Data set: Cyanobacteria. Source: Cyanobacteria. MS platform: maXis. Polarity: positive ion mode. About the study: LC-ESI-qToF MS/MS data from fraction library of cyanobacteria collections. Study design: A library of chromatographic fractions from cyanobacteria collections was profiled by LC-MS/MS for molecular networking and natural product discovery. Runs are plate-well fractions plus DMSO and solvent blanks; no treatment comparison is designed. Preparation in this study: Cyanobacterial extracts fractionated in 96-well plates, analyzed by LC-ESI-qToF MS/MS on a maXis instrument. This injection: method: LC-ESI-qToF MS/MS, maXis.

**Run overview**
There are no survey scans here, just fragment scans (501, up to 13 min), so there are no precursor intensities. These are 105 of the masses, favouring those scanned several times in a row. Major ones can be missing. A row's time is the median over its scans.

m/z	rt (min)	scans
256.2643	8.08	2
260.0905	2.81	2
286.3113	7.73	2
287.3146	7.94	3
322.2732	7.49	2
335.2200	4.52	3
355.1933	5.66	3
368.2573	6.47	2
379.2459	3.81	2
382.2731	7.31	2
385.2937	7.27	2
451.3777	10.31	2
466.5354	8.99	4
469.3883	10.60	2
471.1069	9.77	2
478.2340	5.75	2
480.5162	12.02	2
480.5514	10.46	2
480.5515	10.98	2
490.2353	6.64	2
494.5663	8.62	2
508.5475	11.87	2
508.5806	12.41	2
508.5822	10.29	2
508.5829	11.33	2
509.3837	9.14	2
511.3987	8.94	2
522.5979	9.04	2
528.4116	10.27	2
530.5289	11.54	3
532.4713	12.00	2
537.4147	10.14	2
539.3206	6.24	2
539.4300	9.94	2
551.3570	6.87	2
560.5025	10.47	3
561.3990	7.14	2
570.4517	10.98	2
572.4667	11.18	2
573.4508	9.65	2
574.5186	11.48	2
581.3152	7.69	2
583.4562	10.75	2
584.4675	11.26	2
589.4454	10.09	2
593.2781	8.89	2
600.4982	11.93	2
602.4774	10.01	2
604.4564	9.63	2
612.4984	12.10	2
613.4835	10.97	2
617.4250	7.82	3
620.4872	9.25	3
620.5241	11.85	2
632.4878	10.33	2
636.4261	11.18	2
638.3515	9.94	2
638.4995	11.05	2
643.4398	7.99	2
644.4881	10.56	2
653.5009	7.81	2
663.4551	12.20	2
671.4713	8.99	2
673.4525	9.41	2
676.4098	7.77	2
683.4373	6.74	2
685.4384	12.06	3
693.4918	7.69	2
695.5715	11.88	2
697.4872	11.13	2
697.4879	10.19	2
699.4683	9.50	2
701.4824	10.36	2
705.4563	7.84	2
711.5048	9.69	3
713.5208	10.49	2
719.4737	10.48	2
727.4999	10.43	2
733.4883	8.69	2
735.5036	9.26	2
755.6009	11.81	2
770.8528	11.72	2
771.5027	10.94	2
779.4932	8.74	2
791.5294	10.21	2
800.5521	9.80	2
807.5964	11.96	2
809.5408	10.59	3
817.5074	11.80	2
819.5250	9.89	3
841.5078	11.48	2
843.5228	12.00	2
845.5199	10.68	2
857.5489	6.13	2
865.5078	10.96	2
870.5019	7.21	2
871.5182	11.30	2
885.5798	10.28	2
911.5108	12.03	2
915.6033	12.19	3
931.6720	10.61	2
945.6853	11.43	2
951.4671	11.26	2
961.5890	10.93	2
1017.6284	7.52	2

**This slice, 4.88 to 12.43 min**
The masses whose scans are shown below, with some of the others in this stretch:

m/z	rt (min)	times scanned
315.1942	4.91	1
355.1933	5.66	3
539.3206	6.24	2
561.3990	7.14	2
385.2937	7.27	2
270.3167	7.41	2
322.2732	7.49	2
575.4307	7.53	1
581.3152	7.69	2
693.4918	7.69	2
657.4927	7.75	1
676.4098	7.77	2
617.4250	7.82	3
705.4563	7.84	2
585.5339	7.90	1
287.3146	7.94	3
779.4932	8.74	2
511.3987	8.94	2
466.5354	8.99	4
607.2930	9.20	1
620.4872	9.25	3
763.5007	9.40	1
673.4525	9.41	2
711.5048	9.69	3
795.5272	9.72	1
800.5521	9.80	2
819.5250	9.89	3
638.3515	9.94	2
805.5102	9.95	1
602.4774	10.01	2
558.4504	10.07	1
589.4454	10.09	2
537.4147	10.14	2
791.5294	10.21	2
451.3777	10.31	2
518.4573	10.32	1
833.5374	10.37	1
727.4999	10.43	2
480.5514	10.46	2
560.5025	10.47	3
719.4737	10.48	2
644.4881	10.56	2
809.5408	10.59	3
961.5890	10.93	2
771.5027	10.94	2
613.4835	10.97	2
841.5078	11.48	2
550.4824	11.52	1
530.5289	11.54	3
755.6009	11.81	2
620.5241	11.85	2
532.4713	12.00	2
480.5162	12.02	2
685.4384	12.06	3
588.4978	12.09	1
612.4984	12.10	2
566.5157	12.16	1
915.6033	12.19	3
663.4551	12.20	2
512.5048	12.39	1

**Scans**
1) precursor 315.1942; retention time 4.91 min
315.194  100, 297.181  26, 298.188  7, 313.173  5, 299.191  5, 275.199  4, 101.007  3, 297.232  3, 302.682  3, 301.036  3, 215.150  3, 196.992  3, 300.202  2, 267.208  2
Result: Composition C18H28NaO3+; not identified further. This ion alone may not settle the call.
Peak assignments:
  315.194: C18H28NaO3+ precursor
  297.181: C18H26NaO2+ loss of H2O

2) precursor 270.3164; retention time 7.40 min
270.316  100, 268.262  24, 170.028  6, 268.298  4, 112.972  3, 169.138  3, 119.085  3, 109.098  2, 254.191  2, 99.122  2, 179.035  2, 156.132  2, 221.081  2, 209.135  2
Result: Ion formula probably C18H40N+.

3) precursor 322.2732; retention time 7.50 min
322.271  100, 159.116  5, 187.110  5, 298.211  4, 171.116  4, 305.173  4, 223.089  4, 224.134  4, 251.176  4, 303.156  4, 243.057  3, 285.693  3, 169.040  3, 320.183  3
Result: Ion formula probably C20H36NO2+.

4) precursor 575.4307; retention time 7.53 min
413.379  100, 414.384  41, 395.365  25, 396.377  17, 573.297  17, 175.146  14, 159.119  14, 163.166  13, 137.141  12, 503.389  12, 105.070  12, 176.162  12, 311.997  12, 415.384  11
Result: Ion formula probably C35H59O6+.
Peak assignments:
  503.389: C35H51O2+
  413.379: C29H49O+
  395.365: C29H47+
  175.146: C13H19+
  105.070: C8H9+

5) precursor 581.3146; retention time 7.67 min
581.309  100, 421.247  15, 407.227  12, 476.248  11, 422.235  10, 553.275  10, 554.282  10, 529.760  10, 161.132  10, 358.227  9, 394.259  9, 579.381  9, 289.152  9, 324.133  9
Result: C35H41N4O4+; most likely C35H40N4O4 as [M+H]+. No structure assigned. A better scan would help confirm this.
Peak assignments:
  581.309: C35H41N4O4+ precursor
  553.275: C33H37N4O4+ loss of C2H4
  421.247: C26H33N2O3+
  407.227: C27H27N4+
  358.227: C24H28N3+
  324.133: C18H18N3O3+
  289.152: C16H21N2O3+
  161.132: C12H17+

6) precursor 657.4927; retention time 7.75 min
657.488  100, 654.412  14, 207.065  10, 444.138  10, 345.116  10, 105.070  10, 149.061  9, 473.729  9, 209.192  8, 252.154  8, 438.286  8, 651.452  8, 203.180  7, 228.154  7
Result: C35H70NaO9+; most likely C35H70O9 as [M+Na]+. No structure assigned. This ion alone may not settle the call.
Peak assignments:
  657.488: C35H70NaO9+ precursor
  203.180: C15H23+
  149.061: C9H9O2+
  105.070: C8H9+

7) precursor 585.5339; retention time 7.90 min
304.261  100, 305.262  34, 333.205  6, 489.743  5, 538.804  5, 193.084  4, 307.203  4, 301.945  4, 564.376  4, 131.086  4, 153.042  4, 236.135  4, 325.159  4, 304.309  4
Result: Tentatively the lipid FA 18:1 amide (C18H35NO, [2M+Na]+). This ion alone may not settle the call.
Peak assignments:
  131.086: C10H11+

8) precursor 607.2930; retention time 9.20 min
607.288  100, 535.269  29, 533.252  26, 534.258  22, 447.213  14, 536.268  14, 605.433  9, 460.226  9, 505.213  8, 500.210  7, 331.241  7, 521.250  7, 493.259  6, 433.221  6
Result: Ion formula probably C36H39N4O5+. This ion alone may not settle the call.
Peak assignments:
  607.288: C36H39N4O5+ precursor
  535.269: C33H35N4O3+ loss of C3H4O2
  534.258: C35H36NO4+ loss of CH3N3O
  533.252: C33H33N4O3+ loss of C3H6O2
  521.250: C32H33N4O3+ loss of C4H6O2
  505.213: C32H29N2O4+
  493.259: C31H33N4O2+

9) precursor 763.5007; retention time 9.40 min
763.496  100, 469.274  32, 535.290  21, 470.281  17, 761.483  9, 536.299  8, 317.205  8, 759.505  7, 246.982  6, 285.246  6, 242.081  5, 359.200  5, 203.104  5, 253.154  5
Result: Ion formula probably C38H76KO12+. This ion alone may not settle the call.

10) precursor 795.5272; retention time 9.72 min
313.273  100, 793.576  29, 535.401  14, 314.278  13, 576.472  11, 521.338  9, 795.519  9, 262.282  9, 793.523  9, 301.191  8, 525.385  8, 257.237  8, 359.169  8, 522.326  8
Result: Probably SQDG 32:0, C41H78O12S, as [M+H]+.
Peak assignments:
  795.519: C41H79O12S+ precursor
  535.401: C29H59O6S+
  525.385: C27H57O7S+
  521.338: C26H49O10+
  313.273: C19H37O3+
  301.191: C23H25+

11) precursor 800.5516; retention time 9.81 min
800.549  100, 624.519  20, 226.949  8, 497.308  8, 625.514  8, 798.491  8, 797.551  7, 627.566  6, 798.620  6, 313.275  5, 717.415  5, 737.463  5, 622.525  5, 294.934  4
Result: Ion formula probably C43H78NO12+. This ion alone may not settle the call.
Peak assignments:
  800.549: C43H78NO12+ precursor
  625.514: C41H69O4+
  624.519: C37H70NO6+
  497.308: C27H45O8+
  313.275: C19H37O3+

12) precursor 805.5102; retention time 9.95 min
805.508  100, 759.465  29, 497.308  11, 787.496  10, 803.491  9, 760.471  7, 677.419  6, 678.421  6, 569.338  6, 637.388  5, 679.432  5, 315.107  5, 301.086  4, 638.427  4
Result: C43H74NaO12+; most likely C43H74O12 as [M+Na]+. No structure assigned. A better scan would help confirm this.
Peak assignments:
  805.508: C43H74NaO12+ precursor
  787.496: C43H72NaO11+ loss of H2O
  759.465: C41H68NaO11+ loss of C2H6O
  679.432: C36H64NaO10+

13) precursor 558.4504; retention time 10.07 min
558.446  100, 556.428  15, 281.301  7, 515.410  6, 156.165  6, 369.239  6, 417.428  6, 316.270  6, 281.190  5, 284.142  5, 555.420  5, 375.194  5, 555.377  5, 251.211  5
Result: Ion formula probably C33H61NNaO4+. This ion alone may not settle the call.

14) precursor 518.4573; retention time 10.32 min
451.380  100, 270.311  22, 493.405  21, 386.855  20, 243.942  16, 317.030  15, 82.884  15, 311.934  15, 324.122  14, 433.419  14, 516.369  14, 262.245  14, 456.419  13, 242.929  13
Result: Ion formula probably C33H60NO3+. This ion alone may not settle the call. Much of the strong signal is not assigned to this ion.

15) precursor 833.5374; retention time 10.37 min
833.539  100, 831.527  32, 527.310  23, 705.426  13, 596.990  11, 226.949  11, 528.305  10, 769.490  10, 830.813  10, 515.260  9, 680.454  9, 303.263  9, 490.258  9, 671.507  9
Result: Ion formula probably C42H82KO13+. This ion alone may not settle the call.
Peak assignments:
  833.539: C42H82KO13+ precursor
  769.490: C40H74KO11+
  705.426: C34H66KO12+
  527.310: C24H47O12+
  515.260: C24H44KO9+

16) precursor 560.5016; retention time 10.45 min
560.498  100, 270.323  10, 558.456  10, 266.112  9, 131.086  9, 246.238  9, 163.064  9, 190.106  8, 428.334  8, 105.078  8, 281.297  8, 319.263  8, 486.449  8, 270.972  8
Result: Composition C34H67NNaO3+; not identified further. This ion alone may not settle the call.

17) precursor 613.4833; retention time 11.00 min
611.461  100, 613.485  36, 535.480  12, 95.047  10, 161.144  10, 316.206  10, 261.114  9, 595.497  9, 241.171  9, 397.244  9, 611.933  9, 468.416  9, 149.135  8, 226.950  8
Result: Ion formula probably C39H65O5+. A better scan would help confirm this. Much of the strong signal is not assigned to this ion.

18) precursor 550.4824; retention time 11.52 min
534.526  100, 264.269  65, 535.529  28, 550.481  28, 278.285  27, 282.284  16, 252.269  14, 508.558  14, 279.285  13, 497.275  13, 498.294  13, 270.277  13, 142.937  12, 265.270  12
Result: Ion formula probably C34H64NO4+. Much of the strong signal is not assigned to this ion.

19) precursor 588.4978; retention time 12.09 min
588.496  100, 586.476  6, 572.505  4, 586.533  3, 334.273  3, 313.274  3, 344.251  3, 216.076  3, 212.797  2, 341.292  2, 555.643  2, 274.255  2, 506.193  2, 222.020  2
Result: Ion formula probably C35H67NNaO4+. This ion alone may not settle the call.

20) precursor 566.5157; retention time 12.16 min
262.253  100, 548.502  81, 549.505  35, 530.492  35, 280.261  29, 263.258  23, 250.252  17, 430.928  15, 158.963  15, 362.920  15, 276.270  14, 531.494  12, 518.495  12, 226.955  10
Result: Probably Cer 35:2;O3, C35H67NO4, as [M+H]+.
Peak assignments:
  548.502: C35H66NO3+ loss of H2O
  530.492: C35H64NO2+ loss of 2 H2O
  518.495: C34H64NO2+ loss of CH4O2
  280.261: C18H34NO+
  276.270: C19H34N+
  262.253: C18H32N+
  250.252: C17H32N+

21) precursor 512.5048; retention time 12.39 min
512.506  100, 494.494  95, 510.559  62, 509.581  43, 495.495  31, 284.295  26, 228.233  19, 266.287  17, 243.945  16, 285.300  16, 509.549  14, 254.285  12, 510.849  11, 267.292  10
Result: C32H66NO3+; most likely C32H65NO3 as [M+H]+. No structure assigned. Likely class: Sphingolipids.
Peak assignments:
  512.506: C32H66NO3+ precursor
  494.494: C32H64NO2+ loss of H2O
  284.295: C18H38NO+
  266.287: C18H36N+
  254.285: C17H36N+
  228.233: C14H30NO+

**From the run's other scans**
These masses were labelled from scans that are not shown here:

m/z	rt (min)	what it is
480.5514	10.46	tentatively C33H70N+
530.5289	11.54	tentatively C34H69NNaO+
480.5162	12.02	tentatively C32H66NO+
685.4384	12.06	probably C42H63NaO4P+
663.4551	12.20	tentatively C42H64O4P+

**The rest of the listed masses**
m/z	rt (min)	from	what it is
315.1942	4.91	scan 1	probably C18H28NaO3+
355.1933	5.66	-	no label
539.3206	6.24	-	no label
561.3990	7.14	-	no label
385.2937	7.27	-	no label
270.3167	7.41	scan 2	tentatively C18H40N+
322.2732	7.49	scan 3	tentatively C20H36NO2+
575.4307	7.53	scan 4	tentatively C35H59O6+
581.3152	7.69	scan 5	probably C35H40N4O4 [M+H]+
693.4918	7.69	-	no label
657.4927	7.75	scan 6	probably C35H70O9 [M+Na]+
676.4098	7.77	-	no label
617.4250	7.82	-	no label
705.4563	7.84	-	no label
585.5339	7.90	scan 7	tentatively FA 18:1 amide, C18H35NO [2M+Na]+, usually a lab contaminant
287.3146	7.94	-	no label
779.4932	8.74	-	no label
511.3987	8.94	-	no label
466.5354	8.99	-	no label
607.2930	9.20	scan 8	tentatively C36H39N4O5+
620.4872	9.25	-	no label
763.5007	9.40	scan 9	tentatively C38H76KO12+
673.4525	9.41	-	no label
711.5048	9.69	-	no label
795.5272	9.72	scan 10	likely SQDG 32:0, C41H78O12S [M+H]+
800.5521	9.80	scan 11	tentatively C43H78NO12+
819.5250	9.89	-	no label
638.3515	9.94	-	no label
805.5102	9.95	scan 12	probably C43H74O12 [M+Na]+
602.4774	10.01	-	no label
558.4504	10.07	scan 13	tentatively C33H61NNaO4+
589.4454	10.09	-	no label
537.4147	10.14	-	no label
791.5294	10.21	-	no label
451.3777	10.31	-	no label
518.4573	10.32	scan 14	tentatively C33H60NO3+ (the spectrum may be mixed)
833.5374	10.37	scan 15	tentatively C42H82KO13+
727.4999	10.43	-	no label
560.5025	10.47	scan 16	probably C34H67NNaO3+
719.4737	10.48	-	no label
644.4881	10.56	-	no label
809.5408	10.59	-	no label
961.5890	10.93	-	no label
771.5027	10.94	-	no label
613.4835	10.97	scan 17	tentatively C39H65O5+ (the spectrum may be mixed)
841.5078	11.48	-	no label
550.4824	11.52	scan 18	tentatively C34H64NO4+ (the spectrum may be mixed)
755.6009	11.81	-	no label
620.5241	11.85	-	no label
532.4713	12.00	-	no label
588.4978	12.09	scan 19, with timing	probably [M+Na]+ of the molecule that gives 566.5157 (likely Cer 35:2;O3)
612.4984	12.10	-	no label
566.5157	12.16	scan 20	likely Cer 35:2;O3, C35H67NO4 [M+H]+
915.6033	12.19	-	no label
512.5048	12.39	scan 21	probably C32H65NO3 [M+H]+

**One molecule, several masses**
- At 12.16 min, 2 masses probably come from one molecule, likely Cer 35:2;O3 (C35H67NO4): 566.5157 [M+H]+ and 588.4978 [M+Na]+.